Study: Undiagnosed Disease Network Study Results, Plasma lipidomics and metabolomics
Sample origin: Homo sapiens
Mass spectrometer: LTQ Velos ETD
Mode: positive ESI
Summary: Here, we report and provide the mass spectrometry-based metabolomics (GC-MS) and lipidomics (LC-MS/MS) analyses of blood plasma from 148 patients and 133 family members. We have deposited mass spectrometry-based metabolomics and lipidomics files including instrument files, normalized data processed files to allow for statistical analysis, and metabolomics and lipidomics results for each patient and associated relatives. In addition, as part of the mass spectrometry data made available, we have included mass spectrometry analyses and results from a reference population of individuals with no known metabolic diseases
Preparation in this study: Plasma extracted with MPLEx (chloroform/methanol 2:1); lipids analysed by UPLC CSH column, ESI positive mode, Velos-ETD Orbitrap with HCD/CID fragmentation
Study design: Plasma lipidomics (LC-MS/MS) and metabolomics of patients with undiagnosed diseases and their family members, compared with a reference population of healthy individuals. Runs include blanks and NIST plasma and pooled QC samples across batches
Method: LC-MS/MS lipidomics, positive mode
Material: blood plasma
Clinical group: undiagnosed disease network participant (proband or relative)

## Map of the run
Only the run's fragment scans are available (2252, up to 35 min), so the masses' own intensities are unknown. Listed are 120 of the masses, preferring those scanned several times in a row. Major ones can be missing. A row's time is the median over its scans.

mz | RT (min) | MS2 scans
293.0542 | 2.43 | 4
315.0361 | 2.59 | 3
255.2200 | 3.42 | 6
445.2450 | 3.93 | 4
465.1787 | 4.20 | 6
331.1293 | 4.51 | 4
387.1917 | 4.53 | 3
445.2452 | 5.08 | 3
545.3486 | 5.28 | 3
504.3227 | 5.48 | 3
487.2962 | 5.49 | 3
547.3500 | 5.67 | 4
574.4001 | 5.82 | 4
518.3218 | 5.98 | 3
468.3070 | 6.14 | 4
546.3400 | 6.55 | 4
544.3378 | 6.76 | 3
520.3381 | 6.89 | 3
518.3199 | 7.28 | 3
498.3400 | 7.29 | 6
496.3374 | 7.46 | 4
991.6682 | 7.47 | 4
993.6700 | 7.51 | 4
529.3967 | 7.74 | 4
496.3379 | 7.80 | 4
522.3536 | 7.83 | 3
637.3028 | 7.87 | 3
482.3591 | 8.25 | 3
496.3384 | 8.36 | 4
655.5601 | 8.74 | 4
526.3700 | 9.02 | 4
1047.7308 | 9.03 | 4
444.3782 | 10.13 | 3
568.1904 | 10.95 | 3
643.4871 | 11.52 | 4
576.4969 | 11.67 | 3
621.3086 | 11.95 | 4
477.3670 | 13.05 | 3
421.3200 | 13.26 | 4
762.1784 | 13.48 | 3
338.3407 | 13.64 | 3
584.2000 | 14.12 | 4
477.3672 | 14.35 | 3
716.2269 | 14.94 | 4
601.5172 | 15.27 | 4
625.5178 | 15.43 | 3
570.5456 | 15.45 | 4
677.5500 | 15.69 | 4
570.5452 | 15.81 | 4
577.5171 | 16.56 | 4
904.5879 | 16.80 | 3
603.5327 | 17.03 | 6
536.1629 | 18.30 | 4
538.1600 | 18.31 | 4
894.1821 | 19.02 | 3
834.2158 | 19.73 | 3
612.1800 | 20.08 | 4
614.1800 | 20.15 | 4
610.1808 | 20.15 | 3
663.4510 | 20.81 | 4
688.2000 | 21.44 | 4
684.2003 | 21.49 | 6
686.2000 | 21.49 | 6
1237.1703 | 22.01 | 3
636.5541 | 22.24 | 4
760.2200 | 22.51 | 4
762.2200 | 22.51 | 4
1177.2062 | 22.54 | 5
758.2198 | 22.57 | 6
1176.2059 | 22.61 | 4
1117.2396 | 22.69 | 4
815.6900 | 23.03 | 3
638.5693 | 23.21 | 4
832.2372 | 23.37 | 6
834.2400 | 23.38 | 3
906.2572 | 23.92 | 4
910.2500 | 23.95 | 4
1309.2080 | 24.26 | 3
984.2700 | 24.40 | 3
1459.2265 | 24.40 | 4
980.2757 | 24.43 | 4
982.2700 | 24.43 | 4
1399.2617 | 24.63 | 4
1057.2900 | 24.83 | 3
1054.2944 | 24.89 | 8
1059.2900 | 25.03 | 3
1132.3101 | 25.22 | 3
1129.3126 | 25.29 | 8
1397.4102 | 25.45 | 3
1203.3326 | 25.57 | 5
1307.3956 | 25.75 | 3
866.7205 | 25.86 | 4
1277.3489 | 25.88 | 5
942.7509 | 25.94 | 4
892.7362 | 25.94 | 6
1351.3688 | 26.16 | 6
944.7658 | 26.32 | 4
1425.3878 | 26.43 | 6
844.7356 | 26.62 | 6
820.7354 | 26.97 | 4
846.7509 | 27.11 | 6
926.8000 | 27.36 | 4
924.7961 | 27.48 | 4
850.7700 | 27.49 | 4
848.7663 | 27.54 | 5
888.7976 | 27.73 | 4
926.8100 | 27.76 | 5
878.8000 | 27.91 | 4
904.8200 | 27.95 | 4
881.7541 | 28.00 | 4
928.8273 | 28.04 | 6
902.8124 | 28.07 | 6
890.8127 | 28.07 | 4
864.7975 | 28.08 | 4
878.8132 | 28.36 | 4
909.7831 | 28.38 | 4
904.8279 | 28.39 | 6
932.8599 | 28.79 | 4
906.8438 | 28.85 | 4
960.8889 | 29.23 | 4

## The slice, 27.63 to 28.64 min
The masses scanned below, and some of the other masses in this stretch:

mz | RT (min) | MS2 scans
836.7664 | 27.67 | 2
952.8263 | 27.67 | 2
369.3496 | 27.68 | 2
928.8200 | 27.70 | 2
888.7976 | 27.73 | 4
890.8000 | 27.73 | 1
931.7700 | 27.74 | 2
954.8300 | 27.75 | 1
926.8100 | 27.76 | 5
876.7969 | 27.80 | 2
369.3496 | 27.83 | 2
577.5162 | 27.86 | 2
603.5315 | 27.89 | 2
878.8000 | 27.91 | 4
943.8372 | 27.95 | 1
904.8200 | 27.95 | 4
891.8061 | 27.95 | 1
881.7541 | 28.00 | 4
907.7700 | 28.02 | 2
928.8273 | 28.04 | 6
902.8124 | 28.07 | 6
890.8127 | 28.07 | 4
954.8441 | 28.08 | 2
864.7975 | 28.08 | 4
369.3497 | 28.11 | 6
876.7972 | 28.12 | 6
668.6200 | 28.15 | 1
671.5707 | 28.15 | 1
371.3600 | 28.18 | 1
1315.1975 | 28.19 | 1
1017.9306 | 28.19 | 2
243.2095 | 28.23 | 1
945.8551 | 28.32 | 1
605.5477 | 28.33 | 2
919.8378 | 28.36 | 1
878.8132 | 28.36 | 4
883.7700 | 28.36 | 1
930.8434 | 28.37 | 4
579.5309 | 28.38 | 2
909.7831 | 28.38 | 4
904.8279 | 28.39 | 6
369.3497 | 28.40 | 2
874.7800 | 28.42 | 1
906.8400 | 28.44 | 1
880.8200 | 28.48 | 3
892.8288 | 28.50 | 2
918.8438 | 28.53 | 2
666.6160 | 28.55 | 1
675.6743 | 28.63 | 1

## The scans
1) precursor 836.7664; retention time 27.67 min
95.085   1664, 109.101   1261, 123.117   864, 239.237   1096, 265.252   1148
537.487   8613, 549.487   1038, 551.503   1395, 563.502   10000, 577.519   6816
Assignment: [M+NH4]+ of TG 49:1, C52H98O6 (rule-based lipid annotation).
Fragment ions: 95.085 = C7H11+; 109.101 = C8H13+; 123.117 = C9H15+; 239.237 = C16H31O+; 265.252 = C18H33O+; 537.487 = C34H65O4+; 549.487 = C35H65O4+; 551.503 = C35H67O4+; 563.502 = C36H67O4+; 577.519 = C37H69O4+

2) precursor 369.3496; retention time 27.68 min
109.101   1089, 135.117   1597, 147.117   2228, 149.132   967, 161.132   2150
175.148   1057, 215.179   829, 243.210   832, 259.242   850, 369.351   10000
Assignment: Ion formula C27H45+; adduct and structure open. Likely class: Steroids and steroid derivatives.
Fragment ions: 109.101 = C8H13+; 135.117 = C10H15+; 147.117 = C11H15+; 149.132 = C11H17+; 161.132 = C12H17+; 175.148 = C13H19+; 215.179 = C16H23+; 243.210 = C18H27+; 259.242 = C19H31+; 369.351 = C27H45+ precursor

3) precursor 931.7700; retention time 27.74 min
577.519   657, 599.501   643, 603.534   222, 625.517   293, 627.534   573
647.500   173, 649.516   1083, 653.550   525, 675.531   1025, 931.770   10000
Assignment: Ion C59H104NaO6+, likely [M+Na]+ of C59H104O6; structure open. Likely class: Glycerolipids.
Fragment ions: 577.519 = C37H69O4+; 603.534 = C39H71O4+; 627.534 = C41H71O4+; 647.500 = C41H68NaO4+; 653.550 = C43H73O4+; 675.531 = C43H72NaO4+; 931.770 = C59H104NaO6+ precursor

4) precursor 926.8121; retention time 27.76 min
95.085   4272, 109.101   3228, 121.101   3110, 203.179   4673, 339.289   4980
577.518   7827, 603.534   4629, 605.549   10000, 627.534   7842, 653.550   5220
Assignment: Level 3: TG 56:5 | C59H104O6 | [M+NH4]+. Only the total of carbons and double bonds is known.
Fragment ions: 95.085 = C7H11+; 109.101 = C8H13+; 121.101 = C9H13+; 203.179 = C15H23+; 339.289 = C21H39O3+; 577.518 = C37H69O4+; 603.534 = C39H71O4+; 605.549 = C39H73O4+; 627.534 = C41H71O4+; 653.550 = C43H73O4+

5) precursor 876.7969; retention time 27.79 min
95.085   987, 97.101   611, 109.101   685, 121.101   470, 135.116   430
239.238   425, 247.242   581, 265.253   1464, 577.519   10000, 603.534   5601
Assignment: triacylglycerol; TG 52:2; C55H102O6; [M+NH4]+.
Fragment ions: 95.085 = C7H11+; 97.101 = C7H13+; 109.101 = C8H13+; 121.101 = C9H13+; 135.116 = C10H15+; 247.242 = C18H31+; 265.253 = C18H33O+; 577.519 = C37H69O4+; 603.534 = C39H71O4+

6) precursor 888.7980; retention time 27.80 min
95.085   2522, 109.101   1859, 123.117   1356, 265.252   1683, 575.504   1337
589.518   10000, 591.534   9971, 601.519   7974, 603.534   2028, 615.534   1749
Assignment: triacylglycerol; TG 53:3; C56H102O6; [M+NH4]+. Sum composition; the individual chains are not resolved.
Fragment ions: 95.085 = C7H11+; 109.101 = C8H13+; 123.117 = C9H15+; 265.252 = C18H33O+; 575.504 = C37H67O4+; 589.518 = C38H69O4+; 591.534 = C38H71O4+; 601.519 = C39H69O4+; 603.534 = C39H71O4+; 615.534 = C40H71O4+

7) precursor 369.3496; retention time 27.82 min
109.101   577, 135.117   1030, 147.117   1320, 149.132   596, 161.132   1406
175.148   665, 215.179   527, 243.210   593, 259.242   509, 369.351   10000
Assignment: Ion formula C27H45+; adduct and structure open. Likely class: Steroids and steroid derivatives.
Fragment ions: 109.101 = C8H13+; 135.117 = C10H15+; 147.117 = C11H15+; 149.132 = C11H17+; 161.132 = C12H17+; 175.148 = C13H19+; 215.179 = C16H23+; 243.210 = C18H27+; 259.242 = C19H31+; 369.351 = C27H45+ precursor

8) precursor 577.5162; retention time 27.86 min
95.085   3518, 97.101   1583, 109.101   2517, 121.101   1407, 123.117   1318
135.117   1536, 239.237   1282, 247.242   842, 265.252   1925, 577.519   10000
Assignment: Ion formula C37H69O4+; adduct and structure open. Likely class: Glycerolipids.
Fragment ions: 95.085 = C7H11+; 97.101 = C7H13+; 109.101 = C8H13+; 121.101 = C9H13+; 123.117 = C9H15+; 135.117 = C10H15+; 239.237 = C16H31O+; 247.242 = C18H31+; 265.252 = C18H33O+; 577.519 = C37H69O4+ precursor

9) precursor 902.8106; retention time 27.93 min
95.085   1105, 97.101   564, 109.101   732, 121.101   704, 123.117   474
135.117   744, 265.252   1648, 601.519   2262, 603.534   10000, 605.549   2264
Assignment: Level 3: TG 54:3 | C57H104O6 | [M+NH4]+.
Fragment ions: 95.085 = C7H11+; 97.101 = C7H13+; 109.101 = C8H13+; 121.101 = C9H13+; 123.117 = C9H15+; 135.117 = C10H15+; 265.252 = C18H33O+; 601.519 = C39H69O4+; 603.534 = C39H71O4+; 605.549 = C39H73O4+

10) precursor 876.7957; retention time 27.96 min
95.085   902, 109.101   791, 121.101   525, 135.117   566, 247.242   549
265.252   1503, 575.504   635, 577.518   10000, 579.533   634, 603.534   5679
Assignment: Lipid: TG 52:2 (C55H102O6, [M+NH4]+).
Fragment ions: 95.085 = C7H11+; 109.101 = C8H13+; 121.101 = C9H13+; 135.117 = C10H15+; 247.242 = C18H31+; 265.252 = C18H33O+; 575.504 = C37H67O4+; 577.518 = C37H69O4+; 579.533 = C37H71O4+; 603.534 = C39H71O4+

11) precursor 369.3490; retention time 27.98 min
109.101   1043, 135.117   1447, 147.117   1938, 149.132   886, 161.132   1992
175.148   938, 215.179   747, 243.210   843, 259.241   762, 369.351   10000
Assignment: Ion formula C27H45+; adduct and structure open. Likely class: Steroids and steroid derivatives.
Fragment ions: 109.101 = C8H13+; 135.117 = C10H15+; 147.117 = C11H15+; 149.132 = C11H17+; 161.132 = C12H17+; 175.148 = C13H19+; 215.179 = C16H23+; 243.210 = C18H27+; 259.241 = C19H31+; 369.351 = C27H45+ precursor

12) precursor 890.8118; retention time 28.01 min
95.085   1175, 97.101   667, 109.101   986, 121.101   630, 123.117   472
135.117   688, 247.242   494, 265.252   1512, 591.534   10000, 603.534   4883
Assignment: triacylglycerol; TG 53:2; C56H104O6; [M+NH4]+.
Fragment ions: 95.085 = C7H11+; 97.101 = C7H13+; 109.101 = C8H13+; 121.101 = C9H13+; 123.117 = C9H15+; 135.117 = C10H15+; 247.242 = C18H31+; 265.252 = C18H33O+; 591.534 = C38H71O4+; 603.534 = C39H71O4+

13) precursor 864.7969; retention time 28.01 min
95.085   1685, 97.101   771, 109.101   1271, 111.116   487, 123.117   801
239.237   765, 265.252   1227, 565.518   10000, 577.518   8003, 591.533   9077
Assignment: triacylglycerol; TG 51:1; C54H102O6; [M+NH4]+. Sum composition; the individual chains are not resolved.
Fragment ions: 95.085 = C7H11+; 97.101 = C7H13+; 109.101 = C8H13+; 111.116 = C8H15+; 123.117 = C9H15+; 239.237 = C16H31O+; 265.252 = C18H33O+; 565.518 = C36H69O4+; 577.518 = C37H69O4+; 591.533 = C38H71O4+

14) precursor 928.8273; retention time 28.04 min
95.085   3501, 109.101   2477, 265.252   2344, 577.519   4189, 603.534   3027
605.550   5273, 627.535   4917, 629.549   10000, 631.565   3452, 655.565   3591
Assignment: Lipid: TG 56:4 (C59H106O6, [M+NH4]+). Sum composition; the individual chains are not resolved.
Fragment ions: 95.085 = C7H11+; 109.101 = C8H13+; 265.252 = C18H33O+; 577.519 = C37H69O4+; 603.534 = C39H71O4+; 605.550 = C39H73O4+; 627.535 = C41H71O4+; 629.549 = C41H73O4+; 631.565 = C41H75O4+; 655.565 = C43H75O4+

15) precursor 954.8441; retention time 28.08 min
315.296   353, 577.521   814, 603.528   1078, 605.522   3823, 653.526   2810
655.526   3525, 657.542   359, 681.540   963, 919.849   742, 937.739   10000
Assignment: Ion formula C61H112NO6+; adduct and structure open. Some main peaks are unassigned, so the spectrum may be mixed.

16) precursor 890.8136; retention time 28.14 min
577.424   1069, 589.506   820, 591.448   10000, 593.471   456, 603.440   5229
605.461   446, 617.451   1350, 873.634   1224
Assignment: Ion formula probably C56H108NO6+. A better scan would help confirm this. Some main peaks are unassigned, so the spectrum may be mixed.

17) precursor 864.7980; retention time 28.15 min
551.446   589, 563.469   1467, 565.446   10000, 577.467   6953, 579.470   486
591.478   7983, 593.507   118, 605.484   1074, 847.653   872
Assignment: Ion formula probably C54H106NO6+. A better scan would help confirm this. Some main peaks are unassigned, so the spectrum may be mixed.

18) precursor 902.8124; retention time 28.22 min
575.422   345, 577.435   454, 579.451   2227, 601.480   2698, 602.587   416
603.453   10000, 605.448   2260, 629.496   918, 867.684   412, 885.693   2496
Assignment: Ion formula probably C57H108NO6+. Some main peaks are unassigned, so the spectrum may be mixed.

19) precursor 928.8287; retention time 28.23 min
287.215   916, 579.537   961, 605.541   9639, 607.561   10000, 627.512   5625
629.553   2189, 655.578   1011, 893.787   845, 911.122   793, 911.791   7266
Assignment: Ion formula C59H110NO6+; adduct and structure open.

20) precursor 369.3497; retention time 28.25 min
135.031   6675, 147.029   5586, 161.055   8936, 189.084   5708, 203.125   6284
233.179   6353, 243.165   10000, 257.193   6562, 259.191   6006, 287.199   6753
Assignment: Ion formula probably C27H45+. A better scan would help confirm this. Some main peaks are unassigned, so the spectrum may be mixed.

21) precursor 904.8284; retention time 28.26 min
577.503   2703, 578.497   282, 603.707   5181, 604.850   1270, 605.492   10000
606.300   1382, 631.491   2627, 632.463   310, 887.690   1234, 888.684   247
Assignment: Ion formula probably C57H110NO6+. Some main peaks are unassigned, so the spectrum may be mixed.

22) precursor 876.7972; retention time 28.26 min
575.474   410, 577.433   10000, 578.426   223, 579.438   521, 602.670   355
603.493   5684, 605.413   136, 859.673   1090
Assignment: Ion formula probably C55H106NO6+. A better scan would help confirm this. Some main peaks are unassigned, so the spectrum may be mixed.

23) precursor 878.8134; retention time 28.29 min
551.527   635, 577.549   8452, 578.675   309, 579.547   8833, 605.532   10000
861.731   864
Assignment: Ion formula C55H108NO6+; adduct and structure open. A better scan would help confirm this.

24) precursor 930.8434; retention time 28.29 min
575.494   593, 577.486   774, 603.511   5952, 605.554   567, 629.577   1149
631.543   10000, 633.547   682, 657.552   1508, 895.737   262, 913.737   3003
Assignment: Ion formula C59H112NO6+; adduct and structure open. Some main peaks are unassigned, so the spectrum may be mixed.

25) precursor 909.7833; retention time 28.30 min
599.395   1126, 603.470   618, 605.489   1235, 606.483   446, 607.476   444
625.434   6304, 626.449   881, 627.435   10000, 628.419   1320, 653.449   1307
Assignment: Ion formula C57H106NaO6+; adduct and structure open. A better scan would help confirm this. Some main peaks are unassigned, so the spectrum may be mixed.

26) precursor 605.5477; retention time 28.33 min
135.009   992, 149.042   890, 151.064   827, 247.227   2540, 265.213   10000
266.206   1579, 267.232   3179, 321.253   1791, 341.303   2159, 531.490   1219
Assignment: Ion formula C39H73O4+; adduct and structure open. A better scan would help confirm this.

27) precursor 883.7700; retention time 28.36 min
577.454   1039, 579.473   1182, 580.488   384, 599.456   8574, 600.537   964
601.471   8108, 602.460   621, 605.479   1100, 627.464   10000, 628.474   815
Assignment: Ion formula C55H104NaO6+; adduct and structure open. A better scan would help confirm this. Some main peaks are unassigned, so the spectrum may be mixed.

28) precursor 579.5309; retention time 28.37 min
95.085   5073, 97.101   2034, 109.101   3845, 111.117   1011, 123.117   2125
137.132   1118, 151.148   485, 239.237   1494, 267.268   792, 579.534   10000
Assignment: Ion formula probably C37H71O4+.
Fragment ions: 95.085 = C7H11+; 97.101 = C7H13+; 109.101 = C8H13+; 111.117 = C8H15+; 123.117 = C9H15+; 137.132 = C10H17+; 151.148 = C11H19+; 239.237 = C16H31O+; 267.268 = C18H35O+; 579.534 = C37H71O4+ precursor

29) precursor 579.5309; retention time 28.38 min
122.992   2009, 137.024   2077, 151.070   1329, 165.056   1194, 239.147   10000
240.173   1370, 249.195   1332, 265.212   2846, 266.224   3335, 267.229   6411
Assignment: Ion formula C37H71O4+; adduct and structure open. A better scan would help confirm this.

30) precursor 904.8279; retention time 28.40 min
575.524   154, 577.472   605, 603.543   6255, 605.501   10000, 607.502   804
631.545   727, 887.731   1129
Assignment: Ion formula probably C57H110NO6+.
Fragment ions: 605.501 = C37H67NO5+•

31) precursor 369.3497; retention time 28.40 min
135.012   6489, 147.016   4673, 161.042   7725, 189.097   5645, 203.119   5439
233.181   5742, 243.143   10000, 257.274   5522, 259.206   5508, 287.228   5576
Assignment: Ion formula C27H45+; adduct and structure open. A better scan would help confirm this. Some main peaks are unassigned, so the spectrum may be mixed.

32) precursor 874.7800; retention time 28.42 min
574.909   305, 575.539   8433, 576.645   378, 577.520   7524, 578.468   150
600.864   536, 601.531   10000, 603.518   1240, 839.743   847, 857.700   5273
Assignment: Ion formula probably C55H104NO6+.
Fragment ions: 575.539 = C38H71O3+; 577.520 = C37H69O4+; 603.518 = C38H69NO4+•

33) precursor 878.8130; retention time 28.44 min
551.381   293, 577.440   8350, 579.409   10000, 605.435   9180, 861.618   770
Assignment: Ion formula probably C55H108NO6+. Some main peaks are unassigned, so the spectrum may be mixed.

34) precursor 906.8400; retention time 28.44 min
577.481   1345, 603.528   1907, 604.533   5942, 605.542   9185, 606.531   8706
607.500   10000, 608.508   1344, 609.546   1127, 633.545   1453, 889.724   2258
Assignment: Ion formula probably C57H110NO6+. What was isolated is the M+2 isotope of that ion.

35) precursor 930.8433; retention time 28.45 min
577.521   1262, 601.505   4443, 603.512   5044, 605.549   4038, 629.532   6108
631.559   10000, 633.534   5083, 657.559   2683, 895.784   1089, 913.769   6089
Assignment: Ion formula C59H112NO6+; adduct and structure open.

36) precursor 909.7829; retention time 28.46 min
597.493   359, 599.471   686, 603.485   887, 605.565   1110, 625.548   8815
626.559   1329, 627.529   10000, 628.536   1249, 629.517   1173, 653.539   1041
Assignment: Ion formula probably C57H106NaO6+.

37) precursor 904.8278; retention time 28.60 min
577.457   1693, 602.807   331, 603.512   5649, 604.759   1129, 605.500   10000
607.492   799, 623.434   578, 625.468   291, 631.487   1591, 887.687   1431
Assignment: Ion formula C57H110NO6+; adduct and structure open. A better scan would help confirm this.

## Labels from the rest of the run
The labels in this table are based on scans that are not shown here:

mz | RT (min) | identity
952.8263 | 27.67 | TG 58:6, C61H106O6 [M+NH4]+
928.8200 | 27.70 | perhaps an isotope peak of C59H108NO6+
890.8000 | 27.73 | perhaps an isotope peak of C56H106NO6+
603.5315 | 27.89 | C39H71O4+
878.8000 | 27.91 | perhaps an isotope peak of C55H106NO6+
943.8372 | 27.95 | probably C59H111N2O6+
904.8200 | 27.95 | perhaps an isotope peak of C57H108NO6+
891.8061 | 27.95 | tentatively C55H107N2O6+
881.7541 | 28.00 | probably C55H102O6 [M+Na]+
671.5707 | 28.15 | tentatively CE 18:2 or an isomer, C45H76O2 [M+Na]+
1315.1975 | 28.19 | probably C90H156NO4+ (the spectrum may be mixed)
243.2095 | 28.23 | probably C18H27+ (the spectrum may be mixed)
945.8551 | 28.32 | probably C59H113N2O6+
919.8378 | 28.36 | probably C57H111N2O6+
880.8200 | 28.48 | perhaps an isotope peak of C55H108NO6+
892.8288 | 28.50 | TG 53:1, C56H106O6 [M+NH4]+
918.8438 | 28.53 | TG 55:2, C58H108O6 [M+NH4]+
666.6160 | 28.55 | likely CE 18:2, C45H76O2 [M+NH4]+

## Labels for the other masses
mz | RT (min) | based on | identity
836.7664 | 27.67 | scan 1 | TG 49:1, C52H98O6 [M+NH4]+
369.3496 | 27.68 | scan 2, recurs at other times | C27H45+ (perhaps background, or a peak's tail)
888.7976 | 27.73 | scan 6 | TG 53:3, C56H102O6 [M+NH4]+
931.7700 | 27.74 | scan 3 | probably C59H104O6 [M+Na]+
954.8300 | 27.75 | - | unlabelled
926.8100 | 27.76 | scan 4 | TG 56:5, C59H104O6 [M+NH4]+
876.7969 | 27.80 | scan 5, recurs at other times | TG 52:2, C55H102O6 [M+NH4]+ (perhaps background, or a peak's tail)
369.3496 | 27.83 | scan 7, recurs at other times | C27H45+ (perhaps background, or a peak's tail)
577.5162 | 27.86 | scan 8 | C37H69O4+
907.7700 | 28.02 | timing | probably [M+Na]+ of the molecule that gives 902.8124 (TG 54:3)
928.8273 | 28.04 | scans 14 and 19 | TG 56:4, C59H106O6 [M+NH4]+
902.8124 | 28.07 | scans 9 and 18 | TG 54:3, C57H104O6 [M+NH4]+
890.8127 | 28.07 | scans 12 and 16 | TG 53:2, C56H104O6 [M+NH4]+
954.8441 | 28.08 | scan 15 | probably C61H112NO6+ (the spectrum may be mixed)
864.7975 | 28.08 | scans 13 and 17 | TG 51:1, C54H102O6 [M+NH4]+
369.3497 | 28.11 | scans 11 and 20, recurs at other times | C27H45+ (perhaps background, or a peak's tail)
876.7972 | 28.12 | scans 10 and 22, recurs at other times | TG 52:2, C55H102O6 [M+NH4]+ (perhaps background, or a peak's tail)
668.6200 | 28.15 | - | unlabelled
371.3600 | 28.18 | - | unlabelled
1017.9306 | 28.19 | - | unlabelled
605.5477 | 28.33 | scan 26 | probably C39H73O4+
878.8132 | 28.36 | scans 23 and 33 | probably C55H108NO6+
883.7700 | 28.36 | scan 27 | probably C55H104NaO6+ (the spectrum may be mixed)
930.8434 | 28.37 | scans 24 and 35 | probably C59H112NO6+ (the spectrum may be mixed)
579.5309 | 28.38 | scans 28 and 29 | tentatively C37H71O4+
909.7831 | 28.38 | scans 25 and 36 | probably C57H106NaO6+ (the spectrum may be mixed)
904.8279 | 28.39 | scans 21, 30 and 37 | tentatively C57H110NO6+ (the spectrum may be mixed)
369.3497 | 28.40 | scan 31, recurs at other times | probably C27H45+ (the spectrum may be mixed) (perhaps background, or a peak's tail)
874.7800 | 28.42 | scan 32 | tentatively C55H104NO6+
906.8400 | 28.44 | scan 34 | perhaps an isotope peak of C57H110NO6+
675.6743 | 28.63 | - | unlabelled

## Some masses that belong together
- At 28.07 min, 2 masses probably come from one molecule, TG 54:3 (C57H104O6): 902.8124 [M+NH4]+ and 907.7700 [M+Na]+.